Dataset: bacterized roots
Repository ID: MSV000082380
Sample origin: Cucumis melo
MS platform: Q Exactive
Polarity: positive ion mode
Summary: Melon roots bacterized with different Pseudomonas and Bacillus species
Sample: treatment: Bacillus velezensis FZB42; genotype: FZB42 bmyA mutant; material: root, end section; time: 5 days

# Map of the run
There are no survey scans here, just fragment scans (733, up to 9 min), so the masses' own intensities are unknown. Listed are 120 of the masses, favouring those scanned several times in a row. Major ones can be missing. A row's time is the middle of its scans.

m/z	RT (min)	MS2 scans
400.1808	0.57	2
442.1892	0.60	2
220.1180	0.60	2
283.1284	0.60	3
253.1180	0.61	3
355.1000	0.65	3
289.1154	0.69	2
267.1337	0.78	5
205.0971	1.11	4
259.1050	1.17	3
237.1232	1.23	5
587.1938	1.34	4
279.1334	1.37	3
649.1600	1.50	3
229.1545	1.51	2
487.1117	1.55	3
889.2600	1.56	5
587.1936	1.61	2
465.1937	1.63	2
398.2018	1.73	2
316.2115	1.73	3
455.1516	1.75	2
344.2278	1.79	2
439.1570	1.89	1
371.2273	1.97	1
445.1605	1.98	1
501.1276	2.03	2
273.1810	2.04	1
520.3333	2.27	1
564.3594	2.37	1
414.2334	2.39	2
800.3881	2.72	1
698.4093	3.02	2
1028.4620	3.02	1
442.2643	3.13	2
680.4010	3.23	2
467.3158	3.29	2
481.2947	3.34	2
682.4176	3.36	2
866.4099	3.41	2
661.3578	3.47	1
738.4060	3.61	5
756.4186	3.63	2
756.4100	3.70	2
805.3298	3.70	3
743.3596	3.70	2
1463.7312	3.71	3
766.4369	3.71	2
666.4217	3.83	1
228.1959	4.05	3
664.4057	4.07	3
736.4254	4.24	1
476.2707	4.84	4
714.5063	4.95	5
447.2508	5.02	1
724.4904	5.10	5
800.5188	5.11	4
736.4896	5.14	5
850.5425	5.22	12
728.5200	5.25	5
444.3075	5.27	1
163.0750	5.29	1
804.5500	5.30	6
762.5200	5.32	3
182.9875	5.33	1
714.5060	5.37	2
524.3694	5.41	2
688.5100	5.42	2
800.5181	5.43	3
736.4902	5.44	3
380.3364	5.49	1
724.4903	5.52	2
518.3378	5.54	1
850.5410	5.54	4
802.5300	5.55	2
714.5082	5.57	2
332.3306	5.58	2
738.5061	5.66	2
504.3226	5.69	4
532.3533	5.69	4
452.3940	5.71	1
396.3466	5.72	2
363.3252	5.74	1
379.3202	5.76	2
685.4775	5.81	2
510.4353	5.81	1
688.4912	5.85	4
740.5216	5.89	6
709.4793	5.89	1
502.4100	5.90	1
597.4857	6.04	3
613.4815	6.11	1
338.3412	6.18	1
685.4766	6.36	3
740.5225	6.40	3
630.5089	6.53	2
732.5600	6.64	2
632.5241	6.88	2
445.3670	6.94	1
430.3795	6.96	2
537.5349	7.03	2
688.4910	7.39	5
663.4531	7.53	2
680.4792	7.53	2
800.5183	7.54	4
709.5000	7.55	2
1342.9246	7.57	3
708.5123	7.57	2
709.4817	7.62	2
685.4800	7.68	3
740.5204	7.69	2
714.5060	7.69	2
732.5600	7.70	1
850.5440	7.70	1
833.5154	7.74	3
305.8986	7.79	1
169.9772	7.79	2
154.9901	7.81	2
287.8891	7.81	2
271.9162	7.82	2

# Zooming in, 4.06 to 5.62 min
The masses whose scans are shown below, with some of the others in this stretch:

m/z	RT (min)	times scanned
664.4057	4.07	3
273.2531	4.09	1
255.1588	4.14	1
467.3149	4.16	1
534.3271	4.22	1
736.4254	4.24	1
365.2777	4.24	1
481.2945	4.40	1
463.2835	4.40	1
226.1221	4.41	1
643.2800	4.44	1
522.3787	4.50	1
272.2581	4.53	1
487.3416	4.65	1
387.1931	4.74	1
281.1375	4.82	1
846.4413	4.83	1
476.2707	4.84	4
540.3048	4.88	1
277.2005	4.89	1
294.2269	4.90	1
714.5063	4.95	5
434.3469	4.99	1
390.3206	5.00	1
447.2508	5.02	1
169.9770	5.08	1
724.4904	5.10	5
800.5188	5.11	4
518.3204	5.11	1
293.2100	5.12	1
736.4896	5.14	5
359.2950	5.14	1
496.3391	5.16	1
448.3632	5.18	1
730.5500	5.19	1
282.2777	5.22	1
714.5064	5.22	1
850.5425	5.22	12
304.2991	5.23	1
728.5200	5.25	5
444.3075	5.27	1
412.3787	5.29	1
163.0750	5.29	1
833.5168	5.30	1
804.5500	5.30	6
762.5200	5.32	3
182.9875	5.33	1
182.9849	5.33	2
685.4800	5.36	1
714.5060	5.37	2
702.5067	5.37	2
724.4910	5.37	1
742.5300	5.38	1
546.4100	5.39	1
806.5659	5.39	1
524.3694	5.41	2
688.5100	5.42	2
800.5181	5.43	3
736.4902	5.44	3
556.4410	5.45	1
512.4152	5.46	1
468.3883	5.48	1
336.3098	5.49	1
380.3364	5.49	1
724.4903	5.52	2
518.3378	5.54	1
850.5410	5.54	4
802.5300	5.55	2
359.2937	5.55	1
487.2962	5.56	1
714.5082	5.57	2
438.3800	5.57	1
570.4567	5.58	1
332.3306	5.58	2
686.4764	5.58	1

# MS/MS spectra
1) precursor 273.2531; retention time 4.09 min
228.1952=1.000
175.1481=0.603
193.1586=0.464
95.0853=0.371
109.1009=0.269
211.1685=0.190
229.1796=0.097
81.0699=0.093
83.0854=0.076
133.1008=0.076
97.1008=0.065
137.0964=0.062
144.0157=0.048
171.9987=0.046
Losses from the precursor: C2H7N to 228.1952. Fragments with one fitting formula: 109.1009 C8H13+, 97.1008 C7H13+, 95.0853 C7H11+, 83.0854 C6H11+. Ranked ion formulas (unconfirmed): C15H33N2O2+ 0.25.

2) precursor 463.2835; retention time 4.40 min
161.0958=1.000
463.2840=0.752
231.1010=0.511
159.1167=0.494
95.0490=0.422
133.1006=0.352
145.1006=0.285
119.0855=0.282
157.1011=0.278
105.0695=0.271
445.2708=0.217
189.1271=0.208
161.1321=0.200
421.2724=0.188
Tentative composition C30H39O4+. (p = 0.76).
Ranked candidates for C30H42O6 [M+H-2H2O]+: C=C(C)C=CC(=O)C(C)(O)C1C(O)CC2(C)C3CC=C4C(CC(O)C(=O)C4(C)C)C3(C)C(=O)CC12C (17%); not listed (83%)
Peak assignments: 95.0490: C6H7O+; 105.0695: C8H9+; 119.0855: C9H11+; 133.1006: C10H13+; 145.1006: C11H13+; 157.1011: C12H13+; 159.1167: C12H15+; 161.0958: C11H13O+; 161.1321: C12H17+; 189.1271: C13H17O+; 231.1010: C14H15O3+; 421.2724: C28H37O3+ (loss of C2H2O); 445.2708: C30H37O3+ (loss of H2O); 463.2840: C30H39O4+ (precursor)

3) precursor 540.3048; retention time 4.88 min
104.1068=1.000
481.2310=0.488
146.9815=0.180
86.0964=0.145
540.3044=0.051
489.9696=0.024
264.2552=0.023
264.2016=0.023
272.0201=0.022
Likely formula C26H48NO7P ([M+Na]+, ion C26H48NNaO7P+). (p = 0.98). Class: Glycerophospholipids.
Peak assignments: 86.0964: C5H12N+; 104.1068: C5H14NO+; 146.9815: C2H5NaO4P+; 481.2310: C23H39NaO7P+ (loss of C3H9N); 540.3044: C26H48NNaO7P+ (precursor)

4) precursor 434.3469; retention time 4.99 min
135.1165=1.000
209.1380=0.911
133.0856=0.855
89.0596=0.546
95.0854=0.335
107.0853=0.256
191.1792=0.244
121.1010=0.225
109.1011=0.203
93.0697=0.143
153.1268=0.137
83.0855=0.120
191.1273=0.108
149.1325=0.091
Likely formula C23H44O6 ([M+NH4]+, ion C23H48NO6+). (p = 0.82).
Peak assignments: 83.0855: C6H11+; 93.0697: C7H9+; 95.0854: C7H11+; 107.0853: C8H11+; 109.1011: C8H13+; 121.1010: C9H13+; 135.1165: C10H15+; 149.1325: C11H17+; 153.1268: C10H17O+; 191.1273: C9H19O4+; 191.1792: C14H23+; 209.1380: C9H21O5+

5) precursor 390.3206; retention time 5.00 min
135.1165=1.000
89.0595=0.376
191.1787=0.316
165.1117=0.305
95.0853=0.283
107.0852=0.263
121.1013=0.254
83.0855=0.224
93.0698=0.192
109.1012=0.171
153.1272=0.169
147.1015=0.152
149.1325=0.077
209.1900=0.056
Likely formula C21H40O5 ([M+NH4]+, ion C21H44NO5+). (p = 0.89).
Peak assignments: 83.0855: C6H11+; 93.0698: C7H9+; 95.0853: C7H11+; 107.0852: C8H11+; 109.1012: C8H13+; 121.1013: C9H13+; 135.1165: C10H15+; 147.1015: C7H15O3+; 149.1325: C11H17+; 153.1272: C10H17O+; 165.1117: C7H17O4+; 191.1787: C14H23+; 209.1900: C14H25O+

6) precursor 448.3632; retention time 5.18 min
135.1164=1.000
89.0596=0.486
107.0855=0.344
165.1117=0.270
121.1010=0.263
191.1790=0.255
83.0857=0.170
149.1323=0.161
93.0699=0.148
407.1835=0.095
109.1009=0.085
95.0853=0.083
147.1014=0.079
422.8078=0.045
Likely formula C24H46O6 ([M+NH4]+, ion C24H50NO6+). (p = 0.89).
Peak assignments: 83.0857: C6H11+; 93.0699: C7H9+; 95.0853: C7H11+; 107.0855: C8H11+; 109.1009: C8H13+; 121.1010: C9H13+; 135.1164: C10H15+; 147.1014: C7H15O3+; 149.1323: C11H17+; 165.1117: C7H17O4+; 191.1790: C14H23+

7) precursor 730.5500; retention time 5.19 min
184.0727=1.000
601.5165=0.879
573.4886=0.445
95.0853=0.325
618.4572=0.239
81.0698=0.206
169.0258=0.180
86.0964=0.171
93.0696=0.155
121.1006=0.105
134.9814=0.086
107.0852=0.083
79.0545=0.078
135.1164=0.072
Fragments with one fitting formula: 135.1164 C10H15+, 121.1006 C9H13+, 107.0852 C8H11+, 95.0853 C7H11+, 93.0696 C7H9+, 86.0964 C5H12N+, 81.0698 C6H9+, 79.0545 C6H7+.

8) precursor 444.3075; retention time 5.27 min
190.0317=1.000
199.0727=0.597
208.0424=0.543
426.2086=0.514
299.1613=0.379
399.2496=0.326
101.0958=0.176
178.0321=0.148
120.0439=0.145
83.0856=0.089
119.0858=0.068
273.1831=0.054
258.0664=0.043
Losses from the precursor: C2H7N to 399.2496. Fragments with one fitting formula: 119.0858 C9H11+, 83.0856 C6H11+.

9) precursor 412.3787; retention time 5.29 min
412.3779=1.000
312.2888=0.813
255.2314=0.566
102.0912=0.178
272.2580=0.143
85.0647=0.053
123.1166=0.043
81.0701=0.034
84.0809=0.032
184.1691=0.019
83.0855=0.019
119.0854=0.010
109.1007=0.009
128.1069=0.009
Likely formula C25H49NO3 ([M+H]+, ion C25H50NO3+). (p = 0.90). Class: Fatty Acyls.
Ranked candidates for C25H49NO3 [M+H]+: CCCCCCCCCCCCCC(=O)OCCN1C(C)(C)CC(O)CC1(C)C (in silico) (18%); not listed (82%)
Peak assignments: 81.0701: C6H9+; 85.0647: C5H9O+; 102.0912: C5H12NO+; 123.1166: C9H15+; 255.2314: C16H31O2+; 272.2580: C16H34NO2+; 312.2888: C19H38NO2+; 412.3779: C25H50NO3+ (precursor)

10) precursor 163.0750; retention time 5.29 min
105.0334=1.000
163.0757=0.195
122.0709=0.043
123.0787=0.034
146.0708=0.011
Likely formula C10H10O2 ([M+H]+, ion C10H11O2+). (p = 0.81).
Ranked candidates for C10H10O2 [M+H]+: Allyl benzoate, C=CCOC(=O)c1ccccc1 (31%); Benzoylacetone, CC(=O)CC(=O)c1ccccc1 (9%); 1-(7-methoxycyclohepta-1,3,4,6-tetraen-1-yl)ethanone, COC1=CC=C=CC=C1C(C)=O (3%); not listed (57%)
Peak assignments: 105.0334: C7H5O+ (loss of C3H6O); 163.0757: C10H11O2+ (precursor)

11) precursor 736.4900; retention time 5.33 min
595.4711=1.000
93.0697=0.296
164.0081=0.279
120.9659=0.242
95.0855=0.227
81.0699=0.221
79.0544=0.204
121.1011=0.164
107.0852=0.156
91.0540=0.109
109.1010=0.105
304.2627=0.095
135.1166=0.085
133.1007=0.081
Lipid: PE 36:6 (C41H70NO8P, [M+H]+).
Peak assignments: 79.0544: C6H7+; 81.0699: C6H9+; 91.0540: C7H7+; 93.0697: C7H9+; 95.0855: C7H11+; 107.0852: C8H11+; 109.1010: C8H13+; 121.1011: C9H13+; 133.1007: C10H13+; 135.1166: C10H15+; 304.2627: C20H34NO+; 595.4711: C39H63O4+

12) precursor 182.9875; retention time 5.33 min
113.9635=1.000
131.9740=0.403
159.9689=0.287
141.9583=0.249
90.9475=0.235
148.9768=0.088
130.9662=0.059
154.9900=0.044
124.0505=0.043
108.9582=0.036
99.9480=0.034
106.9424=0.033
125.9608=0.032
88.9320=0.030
Likely inorganic or metal-containing ion. (p = 0.80)

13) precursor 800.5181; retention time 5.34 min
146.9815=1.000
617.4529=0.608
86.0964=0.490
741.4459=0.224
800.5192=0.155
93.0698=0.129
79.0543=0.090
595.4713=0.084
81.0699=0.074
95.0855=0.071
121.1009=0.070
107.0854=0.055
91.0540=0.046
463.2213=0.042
Likely formula C44H76NO8P ([M+Na]+, ion C44H76NNaO8P+). (p = 0.95). Class: Glycerophospholipids.
Peak assignments: 79.0543: C6H7+; 81.0699: C6H9+; 86.0964: C5H12N+; 91.0540: C7H7+; 93.0698: C7H9+; 95.0855: C7H11+; 107.0854: C8H11+; 121.1009: C9H13+; 146.9815: C2H5NaO4P+; 741.4459: C41H67NaO8P+ (loss of C3H9N); 800.5192: C44H76NNaO8P+ (precursor)

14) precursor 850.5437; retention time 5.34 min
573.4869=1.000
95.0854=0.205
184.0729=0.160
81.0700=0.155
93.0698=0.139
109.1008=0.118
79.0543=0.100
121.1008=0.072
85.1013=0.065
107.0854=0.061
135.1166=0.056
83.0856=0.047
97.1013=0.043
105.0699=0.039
phosphatidylinositol; PI 34:3; C43H77O13P; [M+NH4]+.
Peak assignments: 79.0543: C6H7+; 81.0700: C6H9+; 83.0856: C6H11+; 85.1013: C6H13+; 93.0698: C7H9+; 95.0854: C7H11+; 97.1013: C7H13+; 107.0854: C8H11+; 109.1008: C8H13+; 121.1008: C9H13+; 135.1166: C10H15+; 573.4869: C37H65O4+

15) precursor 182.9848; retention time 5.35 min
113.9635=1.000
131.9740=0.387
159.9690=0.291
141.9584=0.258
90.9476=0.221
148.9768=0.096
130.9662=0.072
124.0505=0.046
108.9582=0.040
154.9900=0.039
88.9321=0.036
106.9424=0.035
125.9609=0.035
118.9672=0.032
Likely inorganic or metal-containing ion. (p = 0.80)

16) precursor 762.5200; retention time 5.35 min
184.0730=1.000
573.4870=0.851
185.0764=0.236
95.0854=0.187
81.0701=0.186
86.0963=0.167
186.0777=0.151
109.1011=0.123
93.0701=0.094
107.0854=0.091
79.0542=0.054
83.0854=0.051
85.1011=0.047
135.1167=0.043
Fragments with one fitting formula: 109.1011 C8H13+, 107.0854 C8H11+, 95.0854 C7H11+, 93.0701 C7H9+, 86.0963 C5H12N+, 83.0854 C6H11+, 81.0701 C6H9+, 79.0542 C6H7+.

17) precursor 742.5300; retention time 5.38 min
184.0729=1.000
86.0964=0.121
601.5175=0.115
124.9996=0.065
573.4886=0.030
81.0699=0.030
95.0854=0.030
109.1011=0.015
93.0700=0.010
Tentative composition C41H75NO8P+. The selected precursor is its M+2 isotope peak. (p = 0.68)

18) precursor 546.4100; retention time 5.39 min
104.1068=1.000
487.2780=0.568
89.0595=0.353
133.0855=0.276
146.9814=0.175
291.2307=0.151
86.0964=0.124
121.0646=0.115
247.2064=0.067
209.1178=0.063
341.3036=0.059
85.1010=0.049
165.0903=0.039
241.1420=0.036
Fragments with one fitting formula: 104.1068 C5H14NO+, 89.0595 C4H9O2+, 86.0964 C5H12N+. Possible markers: 104.1068 (choline), 89.0595 (polyethylene glycol unit).

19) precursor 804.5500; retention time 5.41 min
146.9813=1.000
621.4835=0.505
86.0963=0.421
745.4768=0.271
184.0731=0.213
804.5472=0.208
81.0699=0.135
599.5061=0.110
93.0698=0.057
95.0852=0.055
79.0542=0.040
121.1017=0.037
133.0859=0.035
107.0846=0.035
Likely formula C44H80NO8P ([M+Na]+, ion C44H80NNaO8P+). (p = 0.93). Class: Glycerophospholipids.
Peak assignments: 79.0542: C6H7+; 81.0699: C6H9+; 86.0963: C5H12N+; 93.0698: C7H9+; 95.0852: C7H11+; 146.9813: C2H5NaO4P+; 745.4768: C41H71NaO8P+ (loss of C3H9N); 804.5472: C44H80NNaO8P+ (precursor)

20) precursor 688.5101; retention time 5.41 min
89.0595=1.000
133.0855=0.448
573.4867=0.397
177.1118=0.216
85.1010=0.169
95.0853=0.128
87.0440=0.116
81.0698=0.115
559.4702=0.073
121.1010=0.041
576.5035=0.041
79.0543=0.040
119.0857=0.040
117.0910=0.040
Fragments with one fitting formula: 95.0853 C7H11+, 89.0595 C4H9O2+, 87.0440 C4H7O2+, 85.1010 C6H13+, 81.0698 C6H9+. Possible markers: 89.0595 (polyethylene glycol unit).

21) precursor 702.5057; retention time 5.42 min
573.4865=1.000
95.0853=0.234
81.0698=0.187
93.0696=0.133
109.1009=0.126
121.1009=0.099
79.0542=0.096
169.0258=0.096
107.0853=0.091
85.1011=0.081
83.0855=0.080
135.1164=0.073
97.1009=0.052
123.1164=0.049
The ion is C38H73NO8P+. (p = 0.99). Class: Glycerophospholipids.
Peak assignments: 79.0542: C6H7+; 81.0698: C6H9+; 83.0855: C6H11+; 85.1011: C6H13+; 93.0696: C7H9+; 95.0853: C7H11+; 97.1009: C7H13+; 107.0853: C8H11+; 109.1009: C8H13+; 121.1009: C9H13+; 123.1164: C9H15+; 135.1164: C10H15+; 169.0258: C4H10O5P+; 573.4865: C37H65O4+

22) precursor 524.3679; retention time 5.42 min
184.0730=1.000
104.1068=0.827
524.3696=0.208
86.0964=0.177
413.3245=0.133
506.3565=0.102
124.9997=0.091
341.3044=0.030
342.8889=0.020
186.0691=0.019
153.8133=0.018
Lipid: LPC 18:0 (C26H54NO7P, [M+H]+).
Peak assignments: 86.0964: C5H12N+; 104.1068: C5H14NO+; 124.9997: C2H6O4P+; 184.0730: C5H15NO4P+; 524.3696: C26H55NO7P+ (precursor)

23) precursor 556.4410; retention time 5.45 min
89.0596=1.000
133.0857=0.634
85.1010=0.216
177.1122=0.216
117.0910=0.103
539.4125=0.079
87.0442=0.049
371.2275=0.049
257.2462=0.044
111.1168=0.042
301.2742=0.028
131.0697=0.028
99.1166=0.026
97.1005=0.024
Tentatively Octaethylene glycol monododecyl ether, CCCCCCCCCCCCOCCOCCOCCOCCOCCOCCOCCOCCO or a related isomer (C28H58O9, [M+NH4]+). (p = 0.58). Class: Organooxygen compounds.
Peak assignments: 85.1010: C6H13+; 87.0442: C4H7O2+; 89.0596: C4H9O2+; 111.1168: C8H15+; 117.0910: C6H13O2+; 133.0857: C6H13O3+; 177.1122: C8H17O4+; 257.2462: C16H33O2+; 371.2275: C16H35O9+; 539.4125: C28H59O9+ (loss of NH3)

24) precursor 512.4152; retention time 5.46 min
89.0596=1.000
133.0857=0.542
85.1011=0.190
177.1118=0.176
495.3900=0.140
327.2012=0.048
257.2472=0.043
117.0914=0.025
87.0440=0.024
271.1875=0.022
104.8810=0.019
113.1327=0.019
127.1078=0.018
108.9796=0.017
Tentatively Dodecylheptaglycol, CCCCCCCCCCCCOCCOCCOCCOCCOCCOCCOCCO or a related isomer (C26H54O8, [M+NH4]+). (p = 0.70). Class: Organooxygen compounds.
Peak assignments: 85.1011: C6H13+; 89.0596: C4H9O2+; 133.0857: C6H13O3+; 177.1118: C8H17O4+; 257.2472: C16H33O2+; 327.2012: C14H31O8+; 495.3900: C26H55O8+ (loss of NH3)

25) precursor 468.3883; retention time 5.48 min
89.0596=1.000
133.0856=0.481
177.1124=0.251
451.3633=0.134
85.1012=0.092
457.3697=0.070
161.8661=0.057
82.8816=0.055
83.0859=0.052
Likely formula C24H50O7 ([M+NH4]+, ion C24H54NO7+). (p = 0.84). Class: Organooxygen compounds.
Ranked candidates for C24H50O7 [M+NH4]+: Hexaethylene glycol monododecyl ether, CCCCCCCCCCCCOCCOCCOCCOCCOCCOCCO (15%); CCCCCCCCCCC(C)OCCOCCOCCOCCOCCOCCO (in silico) (5%); CCCCCCCC(CCCC)OCCOCCOCCOCCOCCOCCO (4%); not listed (76%)
Peak assignments: 83.0859: C6H11+; 85.1012: C6H13+; 451.3633: C24H51O7+ (loss of NH3)

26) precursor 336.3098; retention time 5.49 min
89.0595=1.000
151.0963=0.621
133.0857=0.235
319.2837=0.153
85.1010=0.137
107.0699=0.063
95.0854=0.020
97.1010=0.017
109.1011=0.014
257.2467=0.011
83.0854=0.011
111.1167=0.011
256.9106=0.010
[M+NH4]+ of C18H38O4; probably Triethylene Glycol Monododecyl Ether, CCCCCCCCCCCCOCCOCCOCCO or a near isomer. (p = 0.72). Class: Organooxygen compounds.
Peak assignments: 85.1010: C6H13+; 107.0699: C4H11O3+; 151.0963: C6H15O4+; 319.2837: C18H39O4+ (loss of NH3)

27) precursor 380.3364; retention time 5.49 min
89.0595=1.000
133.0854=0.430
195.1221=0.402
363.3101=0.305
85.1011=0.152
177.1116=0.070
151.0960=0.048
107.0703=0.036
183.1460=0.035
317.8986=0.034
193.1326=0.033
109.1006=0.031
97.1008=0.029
[M+NH4]+ of C20H42O5; probably 3,6,9,12-Tetraoxatetracosan-1-ol, CCCCCCCCCCCCOCCOCCOCCOCCO or a near isomer. (p = 0.83). Class: Organooxygen compounds.
Peak assignments: 85.1011: C6H13+; 151.0960: C6H15O4+; 195.1221: C8H19O5+; 363.3101: C20H43O5+ (loss of NH3)

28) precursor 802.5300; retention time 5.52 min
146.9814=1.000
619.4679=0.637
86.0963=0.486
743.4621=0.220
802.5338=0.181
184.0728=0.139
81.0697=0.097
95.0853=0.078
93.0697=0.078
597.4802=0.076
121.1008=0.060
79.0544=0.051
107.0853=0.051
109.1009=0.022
Lipid PC 36:5 (C44H78NO8P, [M+Na]+); chains and positions are not fixed. (p = 0.94).
Peak assignments: 79.0544: C6H7+; 81.0697: C6H9+; 86.0963: C5H12N+; 93.0697: C7H9+; 95.0853: C7H11+; 107.0853: C8H11+; 121.1008: C9H13+; 146.9814: C2H5NaO4P+; 743.4621: C41H69NaO8P+ (loss of C3H9N); 802.5338: C44H78NNaO8P+ (precursor)

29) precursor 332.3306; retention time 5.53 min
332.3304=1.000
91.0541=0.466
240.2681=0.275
[M]+ of C23H42N: Benzyl-dimethyl-tetradecylammonium, CCCCCCCCCCCCCC[N+](C)(C)Cc1ccccc1, or an isomer much like it. (p = 0.97). Class: Benzene and substituted derivatives.
Peak assignments: 91.0541: C7H7+; 240.2681: C16H34N+ (loss of C7H8); 332.3304: C23H42N+ (precursor)

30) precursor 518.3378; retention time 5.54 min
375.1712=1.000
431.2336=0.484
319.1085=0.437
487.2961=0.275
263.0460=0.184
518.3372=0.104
Losses from the precursor: CH5N to 487.2961. Ranked ion formulas (unconfirmed): C32H44N3O3+ 0.22.

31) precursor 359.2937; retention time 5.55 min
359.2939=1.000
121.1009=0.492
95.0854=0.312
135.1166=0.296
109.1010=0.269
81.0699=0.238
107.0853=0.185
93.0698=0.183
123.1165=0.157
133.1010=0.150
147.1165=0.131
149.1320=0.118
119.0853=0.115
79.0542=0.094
The ion is C24H39O2+. (p = 1.00). Class: Steroids and steroid derivatives.
Peak assignments: 79.0542: C6H7+; 81.0699: C6H9+; 93.0698: C7H9+; 95.0854: C7H11+; 107.0853: C8H11+; 109.1010: C8H13+; 119.0853: C9H11+; 121.1009: C9H13+; 123.1165: C9H15+; 133.1010: C10H13+; 135.1166: C10H15+; 147.1165: C11H15+; 149.1320: C11H17+; 359.2939: C24H39O2+ (precursor)

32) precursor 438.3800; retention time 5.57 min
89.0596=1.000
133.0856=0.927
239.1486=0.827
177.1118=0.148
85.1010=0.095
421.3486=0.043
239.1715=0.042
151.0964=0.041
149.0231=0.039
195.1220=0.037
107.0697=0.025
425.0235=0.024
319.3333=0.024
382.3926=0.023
Likely formula C23H48O6 ([M+NH4]+, ion C23H52NO6+). (p = 0.97). Class: Organooxygen compounds.
Peak assignments: 85.1010: C6H13+; 151.0964: C6H15O4+; 239.1486: C10H23O6+

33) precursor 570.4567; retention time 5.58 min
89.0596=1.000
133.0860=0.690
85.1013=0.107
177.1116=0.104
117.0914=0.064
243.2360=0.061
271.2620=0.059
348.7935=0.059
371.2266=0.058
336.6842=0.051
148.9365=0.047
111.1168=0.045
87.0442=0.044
Likely formula C29H60O9 ([M+NH4]+, ion C29H64NO9+). (p = 0.93). Class: Organooxygen compounds.
Ranked candidates for C29H60O9 [M+NH4]+: CCCCCCCCCCCC(C)OCCOCCOCCOCCOCCOCCOCCOCCO (26%); CCCCCCCCCCCCCOCCOCCOCCOCCOCCOCCOCCOCCO (14%); CCCCCCCCCCC(CC)OCCOCCOCCOCCOCCOCCOCCOCCO (in silico) (4%); CCCCCCC(CCCCCC)OCCOCCOCCOCCOCCOCCOCCOCCO (in silico) (3%); not listed (53%)
Peak assignments: 85.1013: C6H13+; 87.0442: C4H7O2+; 89.0596: C4H9O2+; 111.1168: C8H15+; 117.0914: C6H13O2+; 133.0860: C6H13O3+; 177.1116: C8H17O4+; 271.2620: C17H35O2+; 371.2266: C16H35O9+

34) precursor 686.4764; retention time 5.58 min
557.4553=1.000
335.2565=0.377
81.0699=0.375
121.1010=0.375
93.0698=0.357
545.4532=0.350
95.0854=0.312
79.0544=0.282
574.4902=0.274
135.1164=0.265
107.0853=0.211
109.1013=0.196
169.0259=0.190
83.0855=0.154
Precursor ion composition C37H69NO8P+; no structure assigned.
Peak assignments: 79.0544: C6H7+; 81.0699: C6H9+; 83.0855: C6H11+; 93.0698: C7H9+; 95.0854: C7H11+; 107.0853: C8H11+; 109.1013: C8H13+; 121.1010: C9H13+; 135.1164: C10H15+; 169.0259: C4H10O5P+; 335.2565: C21H35O3+; 545.4532: C35H61O4+; 557.4553: C36H61O4+

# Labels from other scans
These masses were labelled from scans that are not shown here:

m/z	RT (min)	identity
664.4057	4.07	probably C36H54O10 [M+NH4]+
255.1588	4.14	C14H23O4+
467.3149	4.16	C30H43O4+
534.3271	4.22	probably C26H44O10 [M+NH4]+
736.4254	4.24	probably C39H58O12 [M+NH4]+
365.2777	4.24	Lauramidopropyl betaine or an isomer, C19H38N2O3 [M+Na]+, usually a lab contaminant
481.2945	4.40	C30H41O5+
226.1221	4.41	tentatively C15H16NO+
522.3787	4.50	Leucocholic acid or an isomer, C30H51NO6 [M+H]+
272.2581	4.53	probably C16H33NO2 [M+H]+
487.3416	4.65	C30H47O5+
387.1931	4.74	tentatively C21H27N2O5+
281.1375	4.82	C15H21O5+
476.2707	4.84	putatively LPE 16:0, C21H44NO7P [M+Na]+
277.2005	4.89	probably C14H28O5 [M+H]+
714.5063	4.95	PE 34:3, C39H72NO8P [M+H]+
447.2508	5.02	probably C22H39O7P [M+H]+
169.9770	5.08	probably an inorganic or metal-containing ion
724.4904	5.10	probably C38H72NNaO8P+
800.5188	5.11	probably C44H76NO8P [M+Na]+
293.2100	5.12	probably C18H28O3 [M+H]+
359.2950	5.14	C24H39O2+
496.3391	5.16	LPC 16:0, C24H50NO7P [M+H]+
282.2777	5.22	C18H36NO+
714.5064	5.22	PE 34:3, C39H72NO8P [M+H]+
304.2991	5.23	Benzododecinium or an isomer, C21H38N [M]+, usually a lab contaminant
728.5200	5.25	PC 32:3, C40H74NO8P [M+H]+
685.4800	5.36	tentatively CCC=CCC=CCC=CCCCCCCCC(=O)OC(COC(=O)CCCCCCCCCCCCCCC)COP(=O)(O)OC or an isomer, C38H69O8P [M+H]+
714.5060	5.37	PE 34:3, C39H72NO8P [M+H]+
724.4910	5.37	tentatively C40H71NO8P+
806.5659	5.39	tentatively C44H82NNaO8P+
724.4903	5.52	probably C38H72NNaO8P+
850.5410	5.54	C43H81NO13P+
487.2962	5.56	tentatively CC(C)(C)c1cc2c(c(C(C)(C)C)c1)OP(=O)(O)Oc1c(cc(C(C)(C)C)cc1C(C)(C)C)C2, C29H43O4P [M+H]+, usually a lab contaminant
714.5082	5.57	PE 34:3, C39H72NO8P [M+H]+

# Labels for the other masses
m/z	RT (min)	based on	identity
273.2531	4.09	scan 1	unknown
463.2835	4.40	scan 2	tentatively C30H39O4+
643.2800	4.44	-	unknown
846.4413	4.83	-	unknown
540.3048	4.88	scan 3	probably C26H48NO7P [M+Na]+
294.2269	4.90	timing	probably [M+NH4]+ of the molecule that gives 277.2005 (C14H28O5)
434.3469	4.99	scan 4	probably C23H44O6 [M+NH4]+
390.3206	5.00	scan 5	probably C21H40O5 [M+NH4]+
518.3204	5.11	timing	probably [M+Na]+ of the molecule that gives 496.3391 (LPC 16:0)
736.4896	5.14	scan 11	PE 36:6, C41H70NO8P [M+H]+
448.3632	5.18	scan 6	probably C24H46O6 [M+NH4]+
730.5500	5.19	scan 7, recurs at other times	unknown (perhaps background, or a peak's tail)
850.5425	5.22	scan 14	PI 34:3, C43H77O13P [M+NH4]+
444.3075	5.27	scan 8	unknown
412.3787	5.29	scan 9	probably C25H49NO3 [M+H]+
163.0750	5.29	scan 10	probably C10H10O2 [M+H]+
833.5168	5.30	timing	probably [M+H]+ of the molecule that gives 850.5425 (PI 34:3)
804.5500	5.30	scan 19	probably C44H80NO8P [M+Na]+
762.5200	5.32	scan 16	unknown
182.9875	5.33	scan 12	probably an inorganic or metal-containing ion
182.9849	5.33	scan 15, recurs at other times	probably an inorganic or metal-containing ion (perhaps background, or a peak's tail)
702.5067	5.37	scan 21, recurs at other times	C38H73NO8P+ (perhaps background, or a peak's tail)
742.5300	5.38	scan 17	perhaps an isotope peak of C41H75NO8P+
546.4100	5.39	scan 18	unknown
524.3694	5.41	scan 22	LPC 18:0, C26H54NO7P [M+H]+
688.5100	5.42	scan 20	unknown
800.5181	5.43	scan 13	probably C44H76NO8P [M+Na]+
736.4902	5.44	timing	probably [M+Na]+ of the molecule that gives 714.5060 (PE 34:3)
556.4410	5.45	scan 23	tentatively Octaethylene glycol monododecyl ether or an isomer, C28H58O9 [M+NH4]+, usually a lab contaminant
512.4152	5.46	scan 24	tentatively Dodecylheptaglycol or an isomer, C26H54O8 [M+NH4]+, usually a lab contaminant
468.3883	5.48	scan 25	probably C24H50O7 [M+NH4]+
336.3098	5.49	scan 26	likely Triethylene Glycol Monododecyl Ether or an isomer, C18H38O4 [M+NH4]+, usually a lab contaminant
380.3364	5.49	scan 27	likely 3,6,9,12-Tetraoxatetracosan-1-ol or an isomer, C20H42O5 [M+NH4]+, usually a lab contaminant
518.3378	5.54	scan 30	unknown
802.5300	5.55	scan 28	PC 36:5, C44H78NO8P [M+Na]+
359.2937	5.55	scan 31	C24H39O2+
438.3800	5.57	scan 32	probably C23H48O6 [M+NH4]+
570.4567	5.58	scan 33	probably C29H60O9 [M+NH4]+
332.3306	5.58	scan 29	Benzyl-dimethyl-tetradecylammonium or an isomer, C23H42N [M]+, usually a lab contaminant
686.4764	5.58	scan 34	C37H69NO8P+

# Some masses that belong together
- At 4.89 min, 2 masses probably come from one molecule, C14H28O5: 277.2005 [M+H]+ and 294.2269 [M+NH4]+.
- At 5.16 min, 2 masses probably come from one molecule, LPC 16:0 (C24H50NO7P): 496.3391 [M+H]+ and 518.3204 [M+Na]+.
- At 5.22 min, 2 masses probably come from one molecule, PI 34:3 (C43H77O13P): 850.5425 [M+NH4]+ and 833.5168 [M+H]+.
- At 5.37 min, 2 masses probably come from one molecule, PE 34:3 (C39H72NO8P): 714.5060 [M+H]+ and 736.4902 [M+Na]+.